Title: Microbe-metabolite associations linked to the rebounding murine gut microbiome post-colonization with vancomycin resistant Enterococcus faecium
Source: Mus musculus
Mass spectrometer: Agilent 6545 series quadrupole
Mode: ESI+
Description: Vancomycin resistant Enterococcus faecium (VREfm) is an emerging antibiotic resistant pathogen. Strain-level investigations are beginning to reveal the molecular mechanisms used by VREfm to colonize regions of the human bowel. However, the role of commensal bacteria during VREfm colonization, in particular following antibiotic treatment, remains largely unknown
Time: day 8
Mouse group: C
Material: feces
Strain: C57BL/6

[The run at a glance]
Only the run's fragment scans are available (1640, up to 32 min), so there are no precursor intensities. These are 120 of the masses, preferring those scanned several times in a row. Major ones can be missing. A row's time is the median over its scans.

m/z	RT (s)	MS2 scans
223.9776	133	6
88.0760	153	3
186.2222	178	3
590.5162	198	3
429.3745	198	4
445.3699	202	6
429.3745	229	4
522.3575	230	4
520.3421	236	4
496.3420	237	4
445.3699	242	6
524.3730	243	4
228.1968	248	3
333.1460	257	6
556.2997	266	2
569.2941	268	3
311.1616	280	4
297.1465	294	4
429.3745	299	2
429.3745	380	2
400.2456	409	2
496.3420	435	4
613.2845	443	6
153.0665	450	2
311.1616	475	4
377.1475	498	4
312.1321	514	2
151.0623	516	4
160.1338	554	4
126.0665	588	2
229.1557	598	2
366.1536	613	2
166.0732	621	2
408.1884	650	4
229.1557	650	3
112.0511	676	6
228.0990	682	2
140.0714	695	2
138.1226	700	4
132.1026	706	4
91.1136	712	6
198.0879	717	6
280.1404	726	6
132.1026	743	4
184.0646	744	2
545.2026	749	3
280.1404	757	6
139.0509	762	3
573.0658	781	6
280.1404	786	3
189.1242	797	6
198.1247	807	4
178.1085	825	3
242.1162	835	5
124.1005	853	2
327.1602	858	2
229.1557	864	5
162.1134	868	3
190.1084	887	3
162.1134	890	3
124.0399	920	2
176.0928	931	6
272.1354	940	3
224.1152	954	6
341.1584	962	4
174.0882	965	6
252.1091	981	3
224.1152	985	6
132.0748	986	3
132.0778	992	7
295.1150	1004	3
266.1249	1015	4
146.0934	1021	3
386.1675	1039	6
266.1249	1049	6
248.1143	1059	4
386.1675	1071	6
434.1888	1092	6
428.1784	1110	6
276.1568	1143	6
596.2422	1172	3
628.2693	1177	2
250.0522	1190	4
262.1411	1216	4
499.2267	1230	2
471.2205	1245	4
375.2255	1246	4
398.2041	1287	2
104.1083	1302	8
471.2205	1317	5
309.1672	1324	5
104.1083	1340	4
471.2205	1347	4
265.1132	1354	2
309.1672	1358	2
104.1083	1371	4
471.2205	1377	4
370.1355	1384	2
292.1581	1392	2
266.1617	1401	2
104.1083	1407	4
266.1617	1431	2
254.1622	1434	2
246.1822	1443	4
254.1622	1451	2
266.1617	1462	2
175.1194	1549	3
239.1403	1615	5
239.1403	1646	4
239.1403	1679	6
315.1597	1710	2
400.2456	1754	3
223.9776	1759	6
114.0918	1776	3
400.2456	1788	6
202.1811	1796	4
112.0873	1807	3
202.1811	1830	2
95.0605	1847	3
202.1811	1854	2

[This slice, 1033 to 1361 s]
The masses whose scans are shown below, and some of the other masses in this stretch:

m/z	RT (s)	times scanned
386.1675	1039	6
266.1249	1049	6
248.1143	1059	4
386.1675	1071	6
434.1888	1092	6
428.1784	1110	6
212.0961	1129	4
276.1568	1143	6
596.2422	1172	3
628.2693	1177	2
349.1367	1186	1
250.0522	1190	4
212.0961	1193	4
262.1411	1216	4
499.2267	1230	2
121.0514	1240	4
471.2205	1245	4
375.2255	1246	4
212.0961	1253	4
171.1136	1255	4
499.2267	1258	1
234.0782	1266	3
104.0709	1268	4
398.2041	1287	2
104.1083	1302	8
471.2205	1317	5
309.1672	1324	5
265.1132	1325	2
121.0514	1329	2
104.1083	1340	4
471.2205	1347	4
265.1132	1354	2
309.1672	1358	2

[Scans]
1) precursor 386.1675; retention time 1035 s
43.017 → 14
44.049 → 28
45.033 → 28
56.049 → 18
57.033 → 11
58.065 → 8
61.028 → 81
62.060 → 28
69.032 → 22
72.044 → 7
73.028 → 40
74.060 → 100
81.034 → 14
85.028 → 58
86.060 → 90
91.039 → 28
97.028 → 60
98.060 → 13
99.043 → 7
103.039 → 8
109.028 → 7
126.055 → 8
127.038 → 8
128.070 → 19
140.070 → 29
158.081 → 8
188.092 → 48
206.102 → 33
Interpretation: Assigned product ions: 86.060 C4H8NO+, 74.060 C3H8NO+, 61.028 C2H5O2+. Ion C14H28NO11+, likely [M+H]+ of C14H27NO11; structure open. (p = 0.97). Likely class: Organooxygen compounds.
Ranked candidates for C14H27NO11 [M+H]+:
OCCNCC1(O)OCC(O)C(OC2OC(CO)C(O)C(O)C2O)C1O (in silico): 0.09
NCCOC1OC(COC2OC(CO)C(O)C(O)C2O)C(O)C(O)C1O: 0.05
OCC1OC(NCCOC2OC(CO)C(O)C(O)C2O)C(O)C(O)C1O: 0.04
OCCNC1OC(CO)C(OC2OC(CO)C(O)C(O)C2O)C(O)C1O: 0.04
OCCNCC1(O)OCC(O)C(O)C1OC1OC(CO)C(O)C(O)C1O (in silico): 0.03
other: 0.75

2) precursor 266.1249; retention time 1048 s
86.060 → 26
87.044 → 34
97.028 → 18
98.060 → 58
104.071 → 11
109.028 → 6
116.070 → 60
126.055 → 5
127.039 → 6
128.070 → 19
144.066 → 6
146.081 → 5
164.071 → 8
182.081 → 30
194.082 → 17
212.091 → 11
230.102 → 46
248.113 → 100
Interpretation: Fragments: 248.113 C10H18NO6+, 116.070 C5H10NO2+, 98.060 C5H8NO+. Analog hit: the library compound | CC(NC(C=O)C(O)C(O)C(O)CO)C(O)O | [M+H]+ | delta +12.0000 | +C. So [M+H]+ of C10H19NO7. Treat the relationship as a lead only.

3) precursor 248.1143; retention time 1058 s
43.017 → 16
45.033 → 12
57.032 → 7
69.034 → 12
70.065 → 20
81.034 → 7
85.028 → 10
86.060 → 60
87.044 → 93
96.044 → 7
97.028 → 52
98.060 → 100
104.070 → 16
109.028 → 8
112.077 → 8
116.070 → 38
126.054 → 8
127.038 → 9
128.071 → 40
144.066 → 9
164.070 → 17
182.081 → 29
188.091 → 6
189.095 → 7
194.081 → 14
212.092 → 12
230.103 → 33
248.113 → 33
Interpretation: Ion formula C10H18NO6+; adduct and structure open. (p = 1.00) Likely class: Carboxylic acids and derivatives.

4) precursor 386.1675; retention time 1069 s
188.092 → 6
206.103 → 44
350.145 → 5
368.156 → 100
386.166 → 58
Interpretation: Neutral losses: H2O to 368.156, C6H12O6 to 206.103. Ion C14H28NO11+, likely [M+H]+ of C14H27NO11; structure open.

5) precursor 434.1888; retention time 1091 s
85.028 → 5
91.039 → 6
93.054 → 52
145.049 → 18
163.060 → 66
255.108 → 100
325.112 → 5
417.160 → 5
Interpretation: Ion C15H32NO13+, likely [M+NH4]+ of C15H28O13; structure open. (p = 0.94). Likely class: Glycerolipids.
Ranked candidates for C15H28O13 [M+NH4]+:
OCC(O)COC1OC(COC2OC(CO)C(O)C(O)C2O)C(O)C(O)C1O: 0.09
OCC1OC(OCC(O)COC2OC(CO)C(O)C(O)C2O)C(O)C(O)C1O: 0.05
2-(D-glucopyranosyloxy)-3-hydroxypropyl D-galactopyranoside, OCC(COC1OC(CO)C(O)C(O)C1O)OC1OC(CO)C(O)C(O)C1O: 0.04
other: 0.82

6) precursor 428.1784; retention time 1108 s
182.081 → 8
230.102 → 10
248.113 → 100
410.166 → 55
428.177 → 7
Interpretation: Fragment formulas: 410.166 C16H28NO11+, 248.113 C10H18NO6+, 230.102 C10H16NO5+, 182.081 C9H12NO3+. Ion C16H30NO12+, likely [M+H]+ of C16H29NO12; structure open. (p = 0.96).
Ranked candidates for C16H29NO12 [M+H]+:
O=C(O)CCCNCC1(O)OCC(O)C(OC2OC(CO)C(O)C(O)C2O)C1O (in silico): 0.06
O=C(O)CCCNCC1(O)OC(CO)C(OC2OC(CO)C(O)C(O)C2O)C1O (in silico): 0.04
other: 0.90

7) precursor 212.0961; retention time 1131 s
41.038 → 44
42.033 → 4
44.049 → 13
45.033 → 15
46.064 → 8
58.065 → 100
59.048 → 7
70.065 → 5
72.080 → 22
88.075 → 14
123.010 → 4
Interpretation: Likely C[N+](C)(CCO)CCCS(=O)(=O)[O-] (C7H18NO4S, [M]+). (p = 0.81). Likely class: Organic sulfonic acids and derivatives.
Ranked candidates for C7H17NO4S [M]+:
C[N+](C)(CCO)CCCS(=O)(=O)[O-]: 0.81
other: 0.19

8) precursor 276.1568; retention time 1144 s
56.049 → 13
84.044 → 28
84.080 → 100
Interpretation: Fragment formulas: 84.080 C5H10N+, 84.044 C4H6NO+. Ion C11H22N3O5+, likely [M+H]+ of C11H21N3O5; structure open. (p = 0.99). Likely class: Carboxylic acids and derivatives.
Ranked candidates for C11H21N3O5 [M+H]+:
gamma-Glutamyllysine, NCCCCC(NC(=O)CCC(N)C(=O)O)C(=O)O: 0.34
lysylglutamic acid, NCCCCC(N)C(=O)NC(CCC(=O)O)C(=O)O: 0.10
H-Glu-Lys-OH, NCCCCC(NC(=O)C(N)CCC(=O)O)C(=O)O: 0.04
NC(CCCCNC(=O)CCC(N)C(=O)O)C(=O)O: 0.04
other: 0.48

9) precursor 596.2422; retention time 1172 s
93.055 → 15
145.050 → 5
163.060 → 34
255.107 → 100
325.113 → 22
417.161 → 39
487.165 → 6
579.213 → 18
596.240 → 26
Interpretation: Ion C21H42NO18+, likely [M+NH4]+ of C21H38O18; structure open. (p = 0.97) Likely class: Glycerolipids.

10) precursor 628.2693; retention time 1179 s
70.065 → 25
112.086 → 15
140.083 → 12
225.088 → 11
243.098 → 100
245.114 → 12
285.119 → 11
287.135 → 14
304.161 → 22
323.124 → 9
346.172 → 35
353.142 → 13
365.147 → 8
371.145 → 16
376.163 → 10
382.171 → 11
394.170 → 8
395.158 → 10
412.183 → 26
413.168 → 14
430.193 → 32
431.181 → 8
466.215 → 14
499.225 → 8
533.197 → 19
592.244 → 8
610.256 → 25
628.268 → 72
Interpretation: Neutral losses: H2O to 610.256. Tentative formulas, best first: C32H39FN3O9+ 0.65; C30H43N3NaO8S+ 0.35. If right, neutral C32H38FN3O9, [M+H]+. Assuming C32H39FN3O9+: fragment formulas: 610.256 C32H37FN3O8+, 533.197 C31H30FO7+, 371.145 C13H24FN2O9+, 70.065 C4H8N+. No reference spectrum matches.

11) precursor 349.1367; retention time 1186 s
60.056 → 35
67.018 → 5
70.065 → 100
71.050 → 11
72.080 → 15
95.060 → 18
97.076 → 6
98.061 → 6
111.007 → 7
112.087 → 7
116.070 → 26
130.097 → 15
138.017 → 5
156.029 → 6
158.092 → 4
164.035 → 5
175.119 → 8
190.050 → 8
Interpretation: Ion C12H21N4O8+, likely [M+H]+ of C12H20N4O8; structure open. (p = 0.98). Likely class: Carboxylic acids and derivatives.
Ranked candidates for C12H20N4O8 [M+H]+:
N=C(N)NCCCC(NC(=O)C(O)(CC(=O)O)CC(=O)O)C(=O)O: 0.21
N2-(2-Carboxymethyl-2-hydroxysuccinoyl)arginine, COC(=O)C(O)(CC(=O)O)C(=O)NC(CCCNC(=N)N)C(=O)O: 0.10
NC(N)=NCCCC(N)C(=O)OC(=O)CC(O)(CC(=O)O)C(=O)O: 0.05
other: 0.64

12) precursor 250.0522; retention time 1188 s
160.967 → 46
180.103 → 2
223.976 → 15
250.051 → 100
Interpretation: Ion formula C7H17KNO4S+; adduct and structure open. This ion alone may not settle the call. (p = 0.96)

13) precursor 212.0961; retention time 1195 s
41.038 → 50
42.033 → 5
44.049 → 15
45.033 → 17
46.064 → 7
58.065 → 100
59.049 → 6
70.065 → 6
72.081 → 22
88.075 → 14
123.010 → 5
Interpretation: Likely C[N+](C)(CCO)CCCS(=O)(=O)[O-] (C7H18NO4S, [M]+). (p = 0.81). Likely class: Organic sulfonic acids and derivatives.
Ranked candidates for C7H17NO4S [M]+:
C[N+](C)(CCO)CCCS(=O)(=O)[O-]: 0.81
other: 0.19

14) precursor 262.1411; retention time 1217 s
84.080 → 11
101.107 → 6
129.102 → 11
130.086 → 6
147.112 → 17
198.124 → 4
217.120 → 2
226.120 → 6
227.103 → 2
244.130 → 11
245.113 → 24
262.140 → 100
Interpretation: Neutral losses: NH3 to 245.113, H2O to 244.130, CH2O2 + H2O to 198.124. Ion formula probably C10H20N3O5+. The call may need more than this one scan. (p = 0.73)

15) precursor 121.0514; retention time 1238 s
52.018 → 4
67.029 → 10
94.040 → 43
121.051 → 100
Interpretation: Neutral losses: HCN to 94.040. Likely Purine, c1ncc2nc[nH]c2n1 (C5H4N4, [M+H]+). (p = 0.86).
Ranked candidates for C5H4N4 [M+H]+:
Purine, c1ncc2nc[nH]c2n1: 0.86
other: 0.14

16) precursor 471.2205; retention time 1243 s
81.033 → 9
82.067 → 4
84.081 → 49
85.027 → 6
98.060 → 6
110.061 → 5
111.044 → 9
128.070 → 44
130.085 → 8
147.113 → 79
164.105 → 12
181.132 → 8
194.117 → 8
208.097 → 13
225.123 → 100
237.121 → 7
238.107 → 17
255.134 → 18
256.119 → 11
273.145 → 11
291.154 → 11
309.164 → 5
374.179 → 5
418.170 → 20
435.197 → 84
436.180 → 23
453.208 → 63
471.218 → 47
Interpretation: Ion formula C18H35N2O12+; adduct and structure open. (p = 0.99)

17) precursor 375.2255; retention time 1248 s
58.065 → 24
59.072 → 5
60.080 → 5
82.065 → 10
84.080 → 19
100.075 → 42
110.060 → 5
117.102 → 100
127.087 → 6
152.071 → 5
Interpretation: Ion formula probably C16H31N4O6+. (p = 0.53)

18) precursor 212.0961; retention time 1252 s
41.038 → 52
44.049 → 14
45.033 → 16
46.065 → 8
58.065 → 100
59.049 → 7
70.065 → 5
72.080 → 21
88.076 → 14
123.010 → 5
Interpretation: Fragments: 58.065 C3H8N+, 41.038 C3H5+. Likely C[N+](C)(CCO)CCCS(=O)(=O)[O-] (C7H18NO4S, [M]+). (p = 0.81). Likely class: Organic sulfonic acids and derivatives.
Ranked candidates for C7H17NO4S [M]+:
C[N+](C)(CCO)CCCS(=O)(=O)[O-]: 0.81
other: 0.19

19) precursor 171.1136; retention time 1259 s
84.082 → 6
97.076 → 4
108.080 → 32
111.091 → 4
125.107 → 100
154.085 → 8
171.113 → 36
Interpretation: Neutral losses: CH2O2 to 125.107. Assigned product ions: 154.085 C8H12NO2+, 125.107 C7H13N2+, 108.080 C7H10N+. Ion C8H15N2O2+, likely [M+H]+ of C8H14N2O2; structure open. (p = 0.88) Likely class: Carboxylic acids and derivatives.

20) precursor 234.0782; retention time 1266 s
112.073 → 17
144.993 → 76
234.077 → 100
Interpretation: Ion C7H17NNaO4S+, likely [M+Na]+ of C7H17NO4S; structure open. (p = 0.99). Likely class: Organic sulfonic acids and derivatives.
Ranked candidates for C7H17NO4S [M+Na]+:
C[N+](C)(CCO)CCCS(=O)(=O)[O-]: 0.54
other: 0.46

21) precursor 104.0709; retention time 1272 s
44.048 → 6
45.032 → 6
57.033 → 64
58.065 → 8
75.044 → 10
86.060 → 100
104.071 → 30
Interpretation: Neutral losses: H2O to 86.060. [M+H]+ of C4H9NO2; a weak lead is 3-aminoisobutanoic acid, CC(CN)C(=O)O or something close to it. (p = 0.69).
Ranked candidates for C4H9NO2 [M+H]+:
3-aminoisobutanoic acid, CC(CN)C(=O)O: 0.39
other: 0.61

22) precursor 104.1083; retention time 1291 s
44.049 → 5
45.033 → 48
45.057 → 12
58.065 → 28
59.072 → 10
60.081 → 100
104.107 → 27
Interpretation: Ion formula C5H14NO+; adduct and structure open. (p = 0.92) Likely class: Organonitrogen compounds.

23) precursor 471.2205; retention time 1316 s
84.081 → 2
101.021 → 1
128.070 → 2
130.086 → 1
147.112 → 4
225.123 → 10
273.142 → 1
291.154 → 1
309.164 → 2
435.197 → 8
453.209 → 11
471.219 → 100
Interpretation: Neutral losses: 2 H2O to 435.197, C6H10O5 to 309.164, C12H20O10 to 147.112. Ion formula C18H35N2O12+; adduct and structure open. (p = 0.99)

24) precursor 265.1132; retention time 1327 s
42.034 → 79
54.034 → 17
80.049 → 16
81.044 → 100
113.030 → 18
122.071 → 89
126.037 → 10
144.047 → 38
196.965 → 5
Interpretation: [M]+, C12H17N4OS, Cc1ncc(C[n+]2csc(CCO)c2C)c(N)n1, Thiamine [level 2]. (Organoheterocyclic compounds / Diazines)

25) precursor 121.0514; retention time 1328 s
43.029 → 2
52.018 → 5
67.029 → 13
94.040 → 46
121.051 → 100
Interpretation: Neutral losses: HCN to 94.040. Assigned ions: 94.040 C4H4N3+, 67.029 C3H3N2+. Likely Purine, c1ncc2nc[nH]c2n1 (C5H4N4, [M+H]+). (p = 0.86).
Ranked candidates for C5H4N4 [M+H]+:
Purine, c1ncc2nc[nH]c2n1: 0.86
other: 0.14

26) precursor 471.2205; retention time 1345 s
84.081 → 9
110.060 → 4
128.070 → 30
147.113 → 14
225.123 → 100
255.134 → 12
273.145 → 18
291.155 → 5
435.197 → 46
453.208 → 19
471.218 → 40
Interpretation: Ion formula C18H35N2O12+; adduct and structure open. (p = 0.99)

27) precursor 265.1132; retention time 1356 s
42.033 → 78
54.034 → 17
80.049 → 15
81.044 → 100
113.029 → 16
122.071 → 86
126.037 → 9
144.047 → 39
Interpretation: Level 2: Thiamine | C12H17N4OS | [M]+ | Cc1ncc(C[n+]2csc(CCO)c2C)c(N)n1 Stereochemistry is not determined. (Organoheterocyclic compounds / Diazines)

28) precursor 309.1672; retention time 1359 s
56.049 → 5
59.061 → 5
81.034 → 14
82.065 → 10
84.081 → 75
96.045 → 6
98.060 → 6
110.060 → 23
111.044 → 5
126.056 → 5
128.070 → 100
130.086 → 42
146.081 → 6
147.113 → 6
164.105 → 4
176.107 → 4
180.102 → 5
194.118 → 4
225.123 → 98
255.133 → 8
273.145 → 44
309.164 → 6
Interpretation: C12H24N2O7, seen as [M+H]+. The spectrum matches fructosyl-lysine, NC(CCCCNCC(=O)C(O)C(O)C(O)CO)C(=O)O (MSI level 2). Belongs to Carboxylic acids and derivatives.

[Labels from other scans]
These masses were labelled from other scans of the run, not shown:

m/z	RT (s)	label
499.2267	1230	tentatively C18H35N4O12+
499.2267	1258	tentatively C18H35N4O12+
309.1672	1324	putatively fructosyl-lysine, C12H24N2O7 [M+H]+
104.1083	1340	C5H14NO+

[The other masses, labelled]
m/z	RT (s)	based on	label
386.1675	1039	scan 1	probably C14H27NO11 [M+H]+
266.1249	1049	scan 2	probably C10H19NO7 [M+H]+
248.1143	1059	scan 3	C10H18NO6+
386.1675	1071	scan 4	probably C14H27NO11 [M+H]+
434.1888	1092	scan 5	probably C15H28O13 [M+NH4]+
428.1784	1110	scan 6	probably C16H29NO12 [M+H]+
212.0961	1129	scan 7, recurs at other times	likely C[N+](C)(CCO)CCCS(=O)(=O)[O-], C7H18NO4S [M]+, usually a lab contaminant (perhaps background, or a peak's tail)
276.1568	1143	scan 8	probably C11H21N3O5 [M+H]+
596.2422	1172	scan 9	probably C21H38O18 [M+NH4]+
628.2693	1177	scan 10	no label
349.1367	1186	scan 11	probably C12H20N4O8 [M+H]+
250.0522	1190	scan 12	probably C7H17KNO4S+
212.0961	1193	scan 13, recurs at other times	likely C[N+](C)(CCO)CCCS(=O)(=O)[O-], C7H18NO4S [M]+, usually a lab contaminant (perhaps background, or a peak's tail)
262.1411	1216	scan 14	tentatively C10H20N3O5+
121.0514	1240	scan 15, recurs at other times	likely Purine, C5H4N4 [M+H]+ (perhaps background, or a peak's tail)
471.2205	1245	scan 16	C18H35N2O12+
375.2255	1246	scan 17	tentatively C16H31N4O6+
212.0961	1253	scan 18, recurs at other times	likely C[N+](C)(CCO)CCCS(=O)(=O)[O-], C7H18NO4S [M]+, usually a lab contaminant (perhaps background, or a peak's tail)
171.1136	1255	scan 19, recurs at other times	probably C8H14N2O2 [M+H]+ (perhaps background, or a peak's tail)
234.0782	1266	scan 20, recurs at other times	probably C7H17NO4S [M+Na]+ (perhaps background, or a peak's tail)
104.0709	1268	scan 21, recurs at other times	tentatively 3-aminoisobutanoic acid or an isomer, C4H9NO2 [M+H]+ (perhaps background, or a peak's tail)
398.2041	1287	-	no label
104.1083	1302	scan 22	C5H14NO+
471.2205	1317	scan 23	C18H35N2O12+
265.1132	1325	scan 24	putatively Thiamine, C12H17N4OS [M]+
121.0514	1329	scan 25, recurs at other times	likely Purine, C5H4N4 [M+H]+ (perhaps background, or a peak's tail)
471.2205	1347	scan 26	C18H35N2O12+
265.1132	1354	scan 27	putatively Thiamine, C12H17N4OS [M]+
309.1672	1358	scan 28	putatively fructosyl-lysine, C12H24N2O7 [M+H]+